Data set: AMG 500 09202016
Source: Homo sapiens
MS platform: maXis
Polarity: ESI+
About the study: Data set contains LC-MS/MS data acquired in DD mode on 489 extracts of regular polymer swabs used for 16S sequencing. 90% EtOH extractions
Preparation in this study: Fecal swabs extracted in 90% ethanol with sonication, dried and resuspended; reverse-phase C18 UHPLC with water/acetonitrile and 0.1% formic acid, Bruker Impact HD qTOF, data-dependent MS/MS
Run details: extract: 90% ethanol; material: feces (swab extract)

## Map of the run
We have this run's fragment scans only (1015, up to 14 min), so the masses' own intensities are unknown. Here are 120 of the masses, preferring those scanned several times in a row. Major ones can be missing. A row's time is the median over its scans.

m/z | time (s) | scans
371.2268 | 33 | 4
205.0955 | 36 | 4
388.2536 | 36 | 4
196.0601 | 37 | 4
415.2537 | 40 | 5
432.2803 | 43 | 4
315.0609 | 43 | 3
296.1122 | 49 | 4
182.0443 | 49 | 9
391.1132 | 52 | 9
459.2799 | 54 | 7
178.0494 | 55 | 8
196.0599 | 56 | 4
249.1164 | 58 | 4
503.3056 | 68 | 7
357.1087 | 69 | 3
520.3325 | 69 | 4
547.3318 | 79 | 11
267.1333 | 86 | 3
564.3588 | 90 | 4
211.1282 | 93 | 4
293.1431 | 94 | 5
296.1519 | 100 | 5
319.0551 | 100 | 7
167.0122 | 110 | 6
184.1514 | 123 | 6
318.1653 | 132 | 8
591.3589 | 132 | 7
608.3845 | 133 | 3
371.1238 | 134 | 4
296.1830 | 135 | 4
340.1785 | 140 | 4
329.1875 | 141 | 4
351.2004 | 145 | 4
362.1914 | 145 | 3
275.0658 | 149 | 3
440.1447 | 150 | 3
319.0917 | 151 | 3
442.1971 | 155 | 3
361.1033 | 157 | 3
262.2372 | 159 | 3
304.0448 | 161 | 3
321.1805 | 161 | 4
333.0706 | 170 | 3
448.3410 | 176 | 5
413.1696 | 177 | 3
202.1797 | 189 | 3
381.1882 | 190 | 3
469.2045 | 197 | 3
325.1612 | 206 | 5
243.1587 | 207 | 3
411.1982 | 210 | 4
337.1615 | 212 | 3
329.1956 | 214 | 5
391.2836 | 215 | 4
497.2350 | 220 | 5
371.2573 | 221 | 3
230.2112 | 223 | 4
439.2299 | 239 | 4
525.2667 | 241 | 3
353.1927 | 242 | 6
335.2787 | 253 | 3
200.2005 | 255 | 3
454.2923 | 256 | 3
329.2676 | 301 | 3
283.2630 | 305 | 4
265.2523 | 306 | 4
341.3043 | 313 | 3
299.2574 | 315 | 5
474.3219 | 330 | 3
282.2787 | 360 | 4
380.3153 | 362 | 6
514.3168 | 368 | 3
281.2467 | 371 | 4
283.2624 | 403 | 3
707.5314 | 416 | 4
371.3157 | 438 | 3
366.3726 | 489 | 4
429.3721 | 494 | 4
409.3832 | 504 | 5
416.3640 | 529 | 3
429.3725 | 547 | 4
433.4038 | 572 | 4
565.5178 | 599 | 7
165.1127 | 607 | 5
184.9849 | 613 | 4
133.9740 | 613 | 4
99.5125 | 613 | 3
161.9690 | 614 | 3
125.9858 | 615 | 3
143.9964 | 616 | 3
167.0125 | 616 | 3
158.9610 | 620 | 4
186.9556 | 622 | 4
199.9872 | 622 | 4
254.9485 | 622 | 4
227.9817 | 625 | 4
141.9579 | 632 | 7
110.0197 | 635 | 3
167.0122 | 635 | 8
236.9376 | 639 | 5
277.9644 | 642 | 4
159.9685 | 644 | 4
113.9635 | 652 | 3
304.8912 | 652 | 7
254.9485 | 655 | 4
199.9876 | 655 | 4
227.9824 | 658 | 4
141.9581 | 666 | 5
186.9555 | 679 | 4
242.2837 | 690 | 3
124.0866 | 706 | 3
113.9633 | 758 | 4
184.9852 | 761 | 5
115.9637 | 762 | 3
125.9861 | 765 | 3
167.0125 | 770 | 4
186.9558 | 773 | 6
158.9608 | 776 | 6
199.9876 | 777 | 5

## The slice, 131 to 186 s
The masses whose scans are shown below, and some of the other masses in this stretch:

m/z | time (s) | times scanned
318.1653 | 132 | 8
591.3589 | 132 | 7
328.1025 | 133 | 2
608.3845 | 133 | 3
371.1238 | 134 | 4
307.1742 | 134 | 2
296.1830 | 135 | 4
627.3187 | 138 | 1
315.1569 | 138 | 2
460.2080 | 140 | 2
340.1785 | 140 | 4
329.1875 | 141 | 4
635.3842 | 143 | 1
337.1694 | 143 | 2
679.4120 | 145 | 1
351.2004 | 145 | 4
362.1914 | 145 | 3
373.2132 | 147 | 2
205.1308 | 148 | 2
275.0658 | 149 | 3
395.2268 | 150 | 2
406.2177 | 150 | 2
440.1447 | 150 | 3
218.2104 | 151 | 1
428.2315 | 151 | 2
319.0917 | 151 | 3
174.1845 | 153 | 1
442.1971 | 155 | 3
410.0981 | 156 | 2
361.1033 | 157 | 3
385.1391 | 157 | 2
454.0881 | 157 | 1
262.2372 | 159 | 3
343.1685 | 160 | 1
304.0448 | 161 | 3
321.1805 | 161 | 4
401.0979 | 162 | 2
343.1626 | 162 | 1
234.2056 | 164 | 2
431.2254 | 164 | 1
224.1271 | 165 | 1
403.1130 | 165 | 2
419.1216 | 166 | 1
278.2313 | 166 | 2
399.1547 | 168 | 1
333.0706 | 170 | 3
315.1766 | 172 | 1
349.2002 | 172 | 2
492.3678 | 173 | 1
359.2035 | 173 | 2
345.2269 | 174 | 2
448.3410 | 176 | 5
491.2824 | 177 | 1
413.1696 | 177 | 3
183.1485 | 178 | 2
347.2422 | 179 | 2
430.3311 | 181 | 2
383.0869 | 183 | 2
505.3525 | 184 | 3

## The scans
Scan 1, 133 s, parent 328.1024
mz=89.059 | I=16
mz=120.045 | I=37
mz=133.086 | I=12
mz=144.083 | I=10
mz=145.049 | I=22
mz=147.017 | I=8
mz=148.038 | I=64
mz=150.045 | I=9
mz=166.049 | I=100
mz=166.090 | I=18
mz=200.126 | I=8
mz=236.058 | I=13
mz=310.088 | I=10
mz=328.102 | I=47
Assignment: Ion formula probably C14H18NO8+.
Annotated peaks: 89.059: C4H9O2+ | 120.045: C7H6NO+ | 133.086: C6H13O3+ loss of C8H5NO5 | 145.049: C6H9O4+ loss of C8H9NO4 | 148.038: C8H6NO2+ loss of C6H12O6 | 166.049: C8H8NO3+ loss of C6H10O5 | 328.102: C14H18NO8+ precursor
Chance of each structure for C14H17NO8 [M+H]+: HBOA + O-Hex, O=C1Nc2ccccc2OC1OC1OC(CO)C(O)C(O)C1O, p=0.21 | O=C1Oc2ccccc2NC1OC1OC(CO)C(O)C(O)C1O, p=0.10 | none of these, p=0.69

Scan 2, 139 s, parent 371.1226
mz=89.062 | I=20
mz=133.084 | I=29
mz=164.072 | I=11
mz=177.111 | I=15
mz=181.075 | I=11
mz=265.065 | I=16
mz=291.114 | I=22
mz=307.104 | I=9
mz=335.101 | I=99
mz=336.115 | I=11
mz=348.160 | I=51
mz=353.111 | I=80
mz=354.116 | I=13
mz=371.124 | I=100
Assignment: Ion formula probably C19H19N2O6+.
Annotated peaks: 181.075: C12H9N2+ loss of C7H10O6 | 291.114: C18H15N2O2+ loss of CH4O4 | 335.101: C19H15N2O4+ loss of 2 H2O | 353.111: C19H17N2O5+ loss of H2O | 371.124: C19H19N2O6+ precursor

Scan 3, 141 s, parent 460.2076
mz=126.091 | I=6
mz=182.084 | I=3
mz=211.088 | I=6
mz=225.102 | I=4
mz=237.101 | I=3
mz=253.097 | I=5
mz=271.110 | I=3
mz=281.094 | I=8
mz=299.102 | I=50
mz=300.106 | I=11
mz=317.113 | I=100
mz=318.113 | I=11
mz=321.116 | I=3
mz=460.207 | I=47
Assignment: Ion formula probably C23H30N3O7+.
Annotated peaks: 126.091: C7H12NO+ | 225.102: C14H13N2O+ | 253.097: C15H13N2O2+ | 281.094: C21H13O+ | 299.102: C16H15N2O4+ loss of C7H15NO3 | 317.113: C16H17N2O5+ loss of C7H13NO2 | 318.113: C20H16NO3+ | 460.207: C23H30N3O7+ precursor

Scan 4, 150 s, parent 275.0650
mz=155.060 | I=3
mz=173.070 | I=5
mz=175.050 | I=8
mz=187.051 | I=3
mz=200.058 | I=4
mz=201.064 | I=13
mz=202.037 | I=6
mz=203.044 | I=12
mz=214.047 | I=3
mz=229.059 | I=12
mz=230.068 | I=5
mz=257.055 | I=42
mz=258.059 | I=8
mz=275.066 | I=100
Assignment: C13H11N2O5+; most likely C13H10N2O5 as [M+H]+. No structure assigned.
Annotated peaks: 155.060: C10H7N2+ loss of C3H4O5 | 173.070: C10H9N2O+ loss of C3H2O4 | 175.050: C9H7N2O2+ loss of C4H4O3 | 201.064: C11H9N2O2+ loss of C2H2O3 | 202.037: C10H6N2O3+• | 203.044: C10H7N2O3+ loss of C3H4O2 | 230.068: C12H10N2O3+• | 257.055: C13H9N2O4+ loss of H2O | 275.066: C13H11N2O5+ precursor

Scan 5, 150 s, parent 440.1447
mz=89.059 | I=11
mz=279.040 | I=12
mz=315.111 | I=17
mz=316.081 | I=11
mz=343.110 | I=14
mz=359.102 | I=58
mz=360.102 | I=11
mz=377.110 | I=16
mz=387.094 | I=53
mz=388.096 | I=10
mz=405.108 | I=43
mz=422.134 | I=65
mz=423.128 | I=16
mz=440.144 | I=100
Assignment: C22H22N3O7+; most likely C22H21N3O7 as [M+H]+. No structure assigned.
Annotated peaks: 89.059: C4H9O2+ | 315.111: C20H15N2O2+ loss of C2H7NO5 | 316.081: C16H14NO6+ loss of C6H8N2O | 359.102: C21H15N2O4+ | 377.110: C21H17N2O5+ loss of CH5NO2 | 387.094: C22H15N2O5+ loss of 2 H2O + NH3 | 405.108: C22H17N2O6+ loss of H2O + NH3 | 422.134: C22H20N3O6+ loss of H2O | 440.144: C22H22N3O7+ precursor

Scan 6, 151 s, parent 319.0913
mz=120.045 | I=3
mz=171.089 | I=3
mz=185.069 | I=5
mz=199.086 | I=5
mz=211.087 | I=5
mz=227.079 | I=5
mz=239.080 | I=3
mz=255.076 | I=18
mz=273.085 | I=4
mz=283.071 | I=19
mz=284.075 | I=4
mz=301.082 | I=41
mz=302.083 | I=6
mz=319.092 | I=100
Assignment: C15H15N2O6+; most likely C15H14N2O6 as [M+H]+. No structure assigned.
Annotated peaks: 199.086: C12H11N2O+ loss of C3H4O5 | 211.087: C13H11N2O+ loss of C2H4O5 | 239.080: C14H11N2O2+ loss of CH4O4 | 255.076: C14H11N2O3+ loss of CH2O2 + H2O | 273.085: C14H13N2O4+ loss of CH2O2 | 283.071: C15H11N2O4+ loss of 2 H2O | 301.082: C15H13N2O5+ loss of H2O | 319.092: C15H15N2O6+ precursor

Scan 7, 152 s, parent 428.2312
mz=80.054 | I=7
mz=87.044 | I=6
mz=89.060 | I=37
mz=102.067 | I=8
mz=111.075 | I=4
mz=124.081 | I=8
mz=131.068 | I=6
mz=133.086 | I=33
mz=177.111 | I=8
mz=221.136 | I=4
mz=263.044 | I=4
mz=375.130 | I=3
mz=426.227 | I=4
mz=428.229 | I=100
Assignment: Small ions: 133.086 C6H13O3+, 89.060 C4H9O2+, 87.044 C4H7O2+. Formula: undetermined. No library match.

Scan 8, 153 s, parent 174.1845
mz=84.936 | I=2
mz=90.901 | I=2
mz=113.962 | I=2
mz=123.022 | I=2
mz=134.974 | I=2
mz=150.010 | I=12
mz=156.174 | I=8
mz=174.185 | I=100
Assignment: C10H24NO+; most likely C10H23NO as [M+H]+. No structure assigned.

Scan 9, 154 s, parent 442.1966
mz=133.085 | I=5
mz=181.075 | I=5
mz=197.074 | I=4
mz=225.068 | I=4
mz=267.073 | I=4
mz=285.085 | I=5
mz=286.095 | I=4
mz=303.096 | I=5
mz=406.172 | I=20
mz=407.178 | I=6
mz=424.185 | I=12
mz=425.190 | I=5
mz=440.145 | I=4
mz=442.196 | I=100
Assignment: Ion formula probably C23H28N3O6+.
Annotated peaks: 181.075: C12H9N2+ | 267.073: C12H13NO6+• | 285.085: C15H13N2O4+ loss of C8H15NO2 | 286.095: C15H14N2O4+• | 303.096: C15H15N2O5+ loss of C8H13NO | 424.185: C23H26N3O5+ loss of H2O | 442.196: C23H28N3O6+ precursor

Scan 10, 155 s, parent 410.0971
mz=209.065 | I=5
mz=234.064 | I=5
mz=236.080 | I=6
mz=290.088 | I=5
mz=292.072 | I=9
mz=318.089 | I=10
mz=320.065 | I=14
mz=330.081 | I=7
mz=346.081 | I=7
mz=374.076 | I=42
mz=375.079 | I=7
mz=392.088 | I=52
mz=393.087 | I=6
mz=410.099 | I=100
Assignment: C20H16N3O7+; most likely C20H15N3O7 as [M+H]+. No structure assigned.
Annotated peaks: 234.064: C14H8N3O+ loss of C6H8O6 | 292.072: C16H10N3O3+ loss of C4H6O4 | 320.065: C17H10N3O4+ loss of C3H6O3 | 346.081: C19H12N3O4+ loss of CH2O2 + H2O | 374.076: C20H12N3O5+ loss of 2 H2O | 392.088: C20H14N3O6+ loss of H2O | 410.099: C20H16N3O7+ precursor

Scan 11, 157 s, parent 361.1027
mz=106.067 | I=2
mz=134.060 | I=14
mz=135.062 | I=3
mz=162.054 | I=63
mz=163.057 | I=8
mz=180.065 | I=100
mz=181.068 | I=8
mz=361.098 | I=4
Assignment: C17H17N2O7+; most likely C17H16N2O7 as [M+H]+. No structure assigned.
Annotated peaks: 134.060: C8H8NO+ | 162.054: C9H8NO2+ loss of C8H9NO5 | 180.065: C9H10NO3+ loss of C8H7NO4 | 361.098: C17H17N2O7+ precursor

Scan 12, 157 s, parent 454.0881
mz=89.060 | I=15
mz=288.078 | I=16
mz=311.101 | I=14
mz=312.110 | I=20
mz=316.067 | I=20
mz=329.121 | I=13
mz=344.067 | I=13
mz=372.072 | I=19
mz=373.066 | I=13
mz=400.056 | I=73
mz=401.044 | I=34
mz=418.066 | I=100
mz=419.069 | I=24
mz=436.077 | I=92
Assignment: Mass differences fit H2O to 436.077, 2 H2O to 418.066, 3 H2O to 400.056. Small ions: 89.060 C4H9O2+. Ranked ion formulas (unconfirmed): C19H18F2N3O6S+ 0.23. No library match.

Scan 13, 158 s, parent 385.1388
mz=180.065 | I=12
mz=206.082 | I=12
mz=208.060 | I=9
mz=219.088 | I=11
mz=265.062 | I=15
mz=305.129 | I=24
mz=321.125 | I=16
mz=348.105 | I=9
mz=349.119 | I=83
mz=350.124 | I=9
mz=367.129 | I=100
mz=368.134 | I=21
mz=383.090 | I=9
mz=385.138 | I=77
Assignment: Ion formula probably C20H21N2O6+.
Annotated peaks: 180.065: C9H10NO3+ | 206.082: C11H12NO3+ loss of C9H9NO3 | 208.060: C10H10NO4+ loss of C10H11NO2 | 219.088: C12H13NO3+• | 265.062: C15H9N2O3+ loss of C5H12O3 | 305.129: C19H17N2O2+ loss of CH4O4 | 349.119: C20H17N2O4+ loss of 2 H2O | 367.129: C20H19N2O5+ loss of H2O | 385.138: C20H21N2O6+ precursor

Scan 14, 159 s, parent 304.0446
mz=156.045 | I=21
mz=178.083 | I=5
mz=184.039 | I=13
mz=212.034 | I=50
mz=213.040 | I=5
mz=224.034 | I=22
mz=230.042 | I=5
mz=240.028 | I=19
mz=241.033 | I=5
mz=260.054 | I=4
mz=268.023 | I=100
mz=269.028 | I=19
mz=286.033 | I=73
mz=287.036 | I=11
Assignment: C14H10NO7+; most likely C14H9NO7 as [M+H]+. No structure assigned.
Annotated peaks: 184.039: C11H6NO2+ loss of C3H4O5 | 260.054: C13H10NO5+ loss of CO2 | 286.033: C14H8NO6+ loss of H2O

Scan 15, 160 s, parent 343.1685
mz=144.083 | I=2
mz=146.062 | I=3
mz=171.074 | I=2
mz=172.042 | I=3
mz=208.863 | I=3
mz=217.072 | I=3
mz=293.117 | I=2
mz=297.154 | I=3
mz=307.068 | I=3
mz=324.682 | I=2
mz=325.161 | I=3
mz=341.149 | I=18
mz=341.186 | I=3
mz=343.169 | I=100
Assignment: Formula: undetermined. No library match.

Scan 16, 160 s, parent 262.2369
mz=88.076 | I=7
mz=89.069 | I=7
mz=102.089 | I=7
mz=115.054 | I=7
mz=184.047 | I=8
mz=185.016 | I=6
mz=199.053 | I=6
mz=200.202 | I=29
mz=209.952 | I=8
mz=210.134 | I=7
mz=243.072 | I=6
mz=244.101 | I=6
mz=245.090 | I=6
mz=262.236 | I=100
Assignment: Ion formula probably C14H32NO3+. A better scan would help confirm this.

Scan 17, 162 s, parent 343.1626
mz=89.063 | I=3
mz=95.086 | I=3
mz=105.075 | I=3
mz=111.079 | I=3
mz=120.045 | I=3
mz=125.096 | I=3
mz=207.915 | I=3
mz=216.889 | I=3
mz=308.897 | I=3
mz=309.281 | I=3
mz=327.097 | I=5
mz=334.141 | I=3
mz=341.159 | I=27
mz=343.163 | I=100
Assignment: Composition C17H24N2NaO4+; not identified further. Another ion of the same compound would help confirm this.

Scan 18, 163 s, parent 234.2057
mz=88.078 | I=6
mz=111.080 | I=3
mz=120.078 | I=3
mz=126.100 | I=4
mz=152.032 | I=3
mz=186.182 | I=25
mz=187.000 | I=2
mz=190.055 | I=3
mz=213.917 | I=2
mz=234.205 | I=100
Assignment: Composition C12H28NO3+; not identified further. A better scan would help confirm this.

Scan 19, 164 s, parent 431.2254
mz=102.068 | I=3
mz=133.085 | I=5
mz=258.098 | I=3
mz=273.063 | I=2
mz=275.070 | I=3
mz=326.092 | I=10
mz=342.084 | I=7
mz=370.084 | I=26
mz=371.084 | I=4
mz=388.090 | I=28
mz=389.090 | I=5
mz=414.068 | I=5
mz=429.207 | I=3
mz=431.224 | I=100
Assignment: Ion formula probably C19H36NaO9+. Another ion of the same compound would help confirm this.

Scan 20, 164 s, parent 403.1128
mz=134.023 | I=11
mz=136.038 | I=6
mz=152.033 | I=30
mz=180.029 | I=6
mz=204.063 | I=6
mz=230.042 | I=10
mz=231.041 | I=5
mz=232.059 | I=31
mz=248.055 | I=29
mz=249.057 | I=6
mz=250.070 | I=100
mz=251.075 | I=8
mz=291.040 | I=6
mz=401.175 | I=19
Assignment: Ranked ion formulas (unconfirmed): C19H19N2O8+ 0.60. The first would be C19H18N2O8 as [M+H]+. Under C19H19N2O8+: fragment formulas: 250.070 C12H12NO5+, 248.055 C12H10NO5+, 232.059 C12H10NO4+, 180.029 C8H6NO4+, 152.033 C7H6NO3+, 136.038 C7H6NO2+, 134.023 C7H4NO2+. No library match.

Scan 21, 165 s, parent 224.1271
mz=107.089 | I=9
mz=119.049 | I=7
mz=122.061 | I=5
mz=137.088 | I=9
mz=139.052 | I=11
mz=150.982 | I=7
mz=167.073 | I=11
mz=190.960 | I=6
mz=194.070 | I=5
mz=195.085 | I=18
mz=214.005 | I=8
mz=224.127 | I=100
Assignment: Ion formula probably C12H18NO3+. A better scan would help confirm this.

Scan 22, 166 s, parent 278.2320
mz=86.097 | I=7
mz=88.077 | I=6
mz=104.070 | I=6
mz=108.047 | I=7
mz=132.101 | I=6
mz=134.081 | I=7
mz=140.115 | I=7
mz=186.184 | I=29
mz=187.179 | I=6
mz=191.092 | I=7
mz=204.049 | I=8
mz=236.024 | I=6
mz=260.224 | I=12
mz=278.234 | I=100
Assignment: Ion formula probably C14H32NO4+.

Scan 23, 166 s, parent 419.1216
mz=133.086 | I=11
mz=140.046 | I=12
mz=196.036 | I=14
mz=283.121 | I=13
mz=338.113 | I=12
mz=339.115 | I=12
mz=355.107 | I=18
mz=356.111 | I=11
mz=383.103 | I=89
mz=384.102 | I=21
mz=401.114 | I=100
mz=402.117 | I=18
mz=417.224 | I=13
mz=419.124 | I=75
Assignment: Small ions: 133.086 C6H13O3+. Formula: undetermined. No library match.

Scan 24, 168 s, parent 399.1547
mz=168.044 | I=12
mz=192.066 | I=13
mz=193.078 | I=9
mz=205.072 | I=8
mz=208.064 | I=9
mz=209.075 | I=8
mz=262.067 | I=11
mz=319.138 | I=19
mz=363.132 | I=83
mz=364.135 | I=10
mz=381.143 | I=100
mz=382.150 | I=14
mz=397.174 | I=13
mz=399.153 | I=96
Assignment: Ion formula probably C21H23N2O6+.
Annotated peaks: 168.044: C11H6NO+ | 209.075: C6H13N2O6+ loss of C15H10 | 363.132: C21H19N2O4+ loss of 2 H2O | 381.143: C21H21N2O5+ loss of H2O | 382.150: C21H22N2O5+• | 399.153: C21H23N2O6+ precursor

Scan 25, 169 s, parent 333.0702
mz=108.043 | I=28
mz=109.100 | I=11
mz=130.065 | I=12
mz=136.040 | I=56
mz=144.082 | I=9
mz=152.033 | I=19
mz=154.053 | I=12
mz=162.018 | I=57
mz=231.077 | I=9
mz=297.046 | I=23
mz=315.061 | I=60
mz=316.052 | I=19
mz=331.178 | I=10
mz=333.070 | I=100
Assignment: Ion formula probably C15H13N2O7+.
Annotated peaks: 108.043: C6H6NO+ | 130.065: C9H8N+ | 136.040: C7H6NO2+ loss of C8H7NO5 | 152.033: C7H6NO3+ loss of C8H7NO4 | 154.053: C10H6N2+• | 231.077: C12H11N2O3+ loss of C3H2O4 | 315.061: C15H11N2O6+ loss of H2O | 333.070: C15H13N2O7+ precursor
Chance of each structure for C15H12N2O7 [M+H]+: O=C(Nc1ccc(O)c(C(=O)O)c1)Nc1ccc(O)c(C(=O)O)c1, p=0.39 | O=C(Nc1ccc(C(=O)O)c(O)c1)Nc1ccc(C(=O)O)c(O)c1, p=0.03 | none of these, p=0.58

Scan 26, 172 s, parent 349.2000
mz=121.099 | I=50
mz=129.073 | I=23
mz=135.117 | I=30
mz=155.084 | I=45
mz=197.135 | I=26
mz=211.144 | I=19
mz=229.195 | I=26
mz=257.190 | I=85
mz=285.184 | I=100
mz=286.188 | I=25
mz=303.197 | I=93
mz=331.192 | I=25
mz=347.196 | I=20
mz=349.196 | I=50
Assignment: Mass differences fit CH2O2 + H2O to 285.184. Small ions: 155.084 C12H11+, 135.117 C10H15+. Formula: undetermined. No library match.

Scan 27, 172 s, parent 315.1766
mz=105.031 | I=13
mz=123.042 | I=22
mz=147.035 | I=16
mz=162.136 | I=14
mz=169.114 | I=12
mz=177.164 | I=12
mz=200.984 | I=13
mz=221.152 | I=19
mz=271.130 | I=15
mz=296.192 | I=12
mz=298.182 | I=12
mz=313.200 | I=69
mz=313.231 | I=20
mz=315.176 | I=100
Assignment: Formula: undetermined. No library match.

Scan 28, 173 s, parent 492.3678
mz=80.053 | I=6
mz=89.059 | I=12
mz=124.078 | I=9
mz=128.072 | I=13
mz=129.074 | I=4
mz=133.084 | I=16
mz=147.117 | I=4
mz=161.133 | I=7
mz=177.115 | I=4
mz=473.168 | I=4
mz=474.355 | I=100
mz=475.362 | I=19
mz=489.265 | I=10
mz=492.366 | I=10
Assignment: Ion formula probably C29H50NO5+.
Annotated peaks: 161.133: C12H17+ | 474.355: C29H48NO4+ loss of H2O | 475.362: C29H49NO4+• | 492.366: C29H50NO5+ precursor

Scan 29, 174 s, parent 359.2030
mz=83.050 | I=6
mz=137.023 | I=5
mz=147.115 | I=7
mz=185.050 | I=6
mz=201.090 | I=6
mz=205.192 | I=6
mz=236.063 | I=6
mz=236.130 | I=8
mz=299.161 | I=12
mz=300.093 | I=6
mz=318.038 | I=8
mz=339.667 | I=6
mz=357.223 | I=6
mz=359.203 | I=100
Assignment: Ion formula probably C22H31O2S+. A better scan would help confirm this.

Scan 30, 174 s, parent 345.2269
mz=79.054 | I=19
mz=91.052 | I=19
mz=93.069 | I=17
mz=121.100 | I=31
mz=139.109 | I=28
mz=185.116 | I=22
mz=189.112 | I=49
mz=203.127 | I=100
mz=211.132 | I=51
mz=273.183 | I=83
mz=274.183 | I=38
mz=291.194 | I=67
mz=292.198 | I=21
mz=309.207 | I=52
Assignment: C18H33O6+; most likely C18H32O6 as [M+H]+. No structure assigned.
Annotated peaks: 79.054: C6H7+ | 93.069: C7H9+ | 121.100: C9H13+ | 185.116: C10H17O3+ loss of C8H16O3 | 189.112: C9H17O4+ loss of C9H16O2 | 203.127: C10H19O4+ loss of C8H14O2 | 211.132: C12H19O3+ loss of C6H14O3 | 273.183: C18H25O2+ | 291.194: C18H27O3+ loss of 3 H2O
Chance of each structure for C18H32O6 [M+H]+: delta14-9-PhytoF, CCC(O)C=CC(O)C1CC(O)C(CCCCCCCC(=O)O)O1, p=0.13 | FA 18:2+4O, CCC(O)C1CC(O)C(C=CC(O)CCCCCCCC(=O)O)O1, p=0.08 | delta10-13-PhytoF, CCC1OC(C(O)C=CC(O)CCCCCCCC(=O)O)CC1O, p=0.06 | delta14-10-PhytoF, CCC(O)C=CC1OC(C(O)CCCCCCCC(=O)O)CC1O, p=0.04 | none of these, p=0.69

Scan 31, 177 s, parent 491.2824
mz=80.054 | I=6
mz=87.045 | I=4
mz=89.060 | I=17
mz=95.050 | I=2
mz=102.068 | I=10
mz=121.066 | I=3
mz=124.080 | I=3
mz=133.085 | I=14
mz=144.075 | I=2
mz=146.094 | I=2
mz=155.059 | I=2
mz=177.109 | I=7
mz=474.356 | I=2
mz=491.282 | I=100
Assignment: Ion formula probably C22H44NaO10+. Another ion of the same compound would help confirm this.

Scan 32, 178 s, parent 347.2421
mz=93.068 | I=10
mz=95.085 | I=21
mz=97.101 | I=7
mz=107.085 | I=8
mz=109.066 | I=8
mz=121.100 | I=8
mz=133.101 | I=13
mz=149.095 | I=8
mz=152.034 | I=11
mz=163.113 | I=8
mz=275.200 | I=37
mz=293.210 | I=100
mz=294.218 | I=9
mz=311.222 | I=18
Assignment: C18H35O6+; most likely C18H34O6 as [M+H]+. No structure assigned. Class: Fatty Acyls.
Annotated peaks: 95.085: C7H11+ | 97.101: C7H13+ | 107.085: C8H11+ | 133.101: C10H13+ | 275.200: C18H27O2+ | 293.210: C18H29O3+ loss of 3 H2O | 311.222: C18H31O4+ loss of 2 H2O
Chance of each structure for C18H34O6 [M+H]+: Phloionic acid, O=C(O)CCCCCCCC(O)C(O)CCCCCCCC(=O)O, p=0.39 | CCCCCC(O)C(O)C1OC1C(O)CCCCCCCC(=O)O, p=0.06 | none of these, p=0.55

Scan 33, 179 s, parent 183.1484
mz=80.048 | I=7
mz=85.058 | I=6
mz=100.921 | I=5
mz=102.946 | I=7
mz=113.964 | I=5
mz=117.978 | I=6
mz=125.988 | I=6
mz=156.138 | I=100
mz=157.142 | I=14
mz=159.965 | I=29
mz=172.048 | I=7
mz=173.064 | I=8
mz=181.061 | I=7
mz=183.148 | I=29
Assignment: C10H19N2O+; most likely C10H18N2O as [M+H]+. No structure assigned. A better scan would help confirm this.
Annotated peaks: 156.138: C9H18NO+ loss of HCN | 183.148: C10H19N2O+ precursor

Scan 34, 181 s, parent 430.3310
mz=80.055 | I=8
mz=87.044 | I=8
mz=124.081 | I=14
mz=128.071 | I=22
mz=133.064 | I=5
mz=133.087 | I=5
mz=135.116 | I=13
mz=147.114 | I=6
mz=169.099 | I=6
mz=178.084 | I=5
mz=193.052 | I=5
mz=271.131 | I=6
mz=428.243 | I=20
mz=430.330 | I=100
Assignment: Ion formula probably C27H44NO3+.

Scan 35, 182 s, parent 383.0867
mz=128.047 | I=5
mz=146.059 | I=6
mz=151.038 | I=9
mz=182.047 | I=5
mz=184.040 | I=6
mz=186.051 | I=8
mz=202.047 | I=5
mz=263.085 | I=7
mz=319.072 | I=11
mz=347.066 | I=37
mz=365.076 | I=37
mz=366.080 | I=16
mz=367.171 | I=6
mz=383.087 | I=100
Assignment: Mass differences fit H2O to 365.076, 2 H2O to 347.066, CH2O2 + H2O to 319.072. Formula: undetermined. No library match.

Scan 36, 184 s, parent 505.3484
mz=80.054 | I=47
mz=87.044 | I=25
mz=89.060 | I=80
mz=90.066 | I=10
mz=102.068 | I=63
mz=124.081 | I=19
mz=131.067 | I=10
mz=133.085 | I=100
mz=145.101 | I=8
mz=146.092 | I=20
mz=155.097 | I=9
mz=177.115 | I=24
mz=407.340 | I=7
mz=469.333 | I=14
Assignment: Ion formula probably C30H49O6+. A better scan would help confirm this.
Annotated peaks: 87.044: C4H7O2+ | 145.101: C11H13+

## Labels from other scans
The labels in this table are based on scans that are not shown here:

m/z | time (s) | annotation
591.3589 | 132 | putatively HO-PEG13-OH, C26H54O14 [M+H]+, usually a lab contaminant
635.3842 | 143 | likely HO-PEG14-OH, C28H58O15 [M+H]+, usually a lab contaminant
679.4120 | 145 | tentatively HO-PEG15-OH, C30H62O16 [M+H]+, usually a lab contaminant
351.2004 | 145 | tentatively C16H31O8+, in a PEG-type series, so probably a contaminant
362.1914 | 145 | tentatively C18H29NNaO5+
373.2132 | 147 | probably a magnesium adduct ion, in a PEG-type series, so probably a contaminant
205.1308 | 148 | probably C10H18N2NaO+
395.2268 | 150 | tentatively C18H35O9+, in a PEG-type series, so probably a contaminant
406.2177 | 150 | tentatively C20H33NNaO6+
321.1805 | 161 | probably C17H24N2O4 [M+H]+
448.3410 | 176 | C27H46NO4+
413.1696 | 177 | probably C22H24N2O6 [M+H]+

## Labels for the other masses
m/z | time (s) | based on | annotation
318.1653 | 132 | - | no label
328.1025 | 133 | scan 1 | tentatively C14H18NO8+
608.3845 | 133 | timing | probably [M+NH4]+ of the molecule that gives 591.3589 (putatively HO-PEG13-OH), usually a lab contaminant
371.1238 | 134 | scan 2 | tentatively C19H19N2O6+
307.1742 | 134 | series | likely a PEG-type polymer or detergent, in a series with steps of C2H4O
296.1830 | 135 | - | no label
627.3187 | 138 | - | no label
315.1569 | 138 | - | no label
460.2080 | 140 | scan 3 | tentatively C23H30N3O7+
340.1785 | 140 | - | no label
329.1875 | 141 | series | likely a PEG-type polymer or detergent, in a series with steps of C2H4O
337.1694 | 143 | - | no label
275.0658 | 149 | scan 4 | probably C13H10N2O5 [M+H]+
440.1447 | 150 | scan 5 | probably C22H21N3O7 [M+H]+
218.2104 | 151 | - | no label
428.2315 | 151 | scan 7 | no label
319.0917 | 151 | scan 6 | probably C15H14N2O6 [M+H]+
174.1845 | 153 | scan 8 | probably C10H23NO [M+H]+
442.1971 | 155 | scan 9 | tentatively C23H28N3O6+
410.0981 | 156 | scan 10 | probably C20H15N3O7 [M+H]+
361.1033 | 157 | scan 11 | probably C17H16N2O7 [M+H]+
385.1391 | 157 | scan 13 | tentatively C20H21N2O6+
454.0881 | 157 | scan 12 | no label
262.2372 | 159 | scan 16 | tentatively C14H32NO3+
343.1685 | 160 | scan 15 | no label
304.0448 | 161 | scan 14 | probably C14H9NO7 [M+H]+
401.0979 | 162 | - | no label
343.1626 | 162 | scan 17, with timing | probably [M+Na]+ of the molecule that gives 321.1805 (C17H24N2O4)
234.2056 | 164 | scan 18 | probably C12H28NO3+
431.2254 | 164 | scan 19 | tentatively C19H36NaO9+
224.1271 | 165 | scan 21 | tentatively C12H18NO3+
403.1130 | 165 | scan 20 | no label
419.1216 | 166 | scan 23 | no label
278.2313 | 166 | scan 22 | tentatively C14H32NO4+
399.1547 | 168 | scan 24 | tentatively C21H23N2O6+
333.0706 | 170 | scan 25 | tentatively C15H13N2O7+
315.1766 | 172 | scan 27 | no label
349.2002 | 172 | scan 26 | no label
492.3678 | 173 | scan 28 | tentatively C29H50NO5+
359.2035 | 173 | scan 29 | tentatively C22H31O2S+
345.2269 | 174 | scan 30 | probably C18H32O6 [M+H]+
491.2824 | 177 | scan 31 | tentatively C22H44NaO10+
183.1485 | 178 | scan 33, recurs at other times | probably C10H18N2O [M+H]+ (perhaps background, or a peak's tail)
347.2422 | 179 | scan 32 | probably C18H34O6 [M+H]+
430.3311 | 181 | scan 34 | tentatively C27H44NO3+
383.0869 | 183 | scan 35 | no label
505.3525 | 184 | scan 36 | tentatively C30H49O6+

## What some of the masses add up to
- At 132 s, 2 masses probably come from one molecule, putatively HO-PEG13-OH (C26H54O14), usually a lab contaminant: 591.3589 [M+H]+ and 608.3845 [M+NH4]+.
- At 161 s, 2 masses probably come from one molecule, C17H24N2O4: 321.1805 [M+H]+ and 343.1626 [M+Na]+.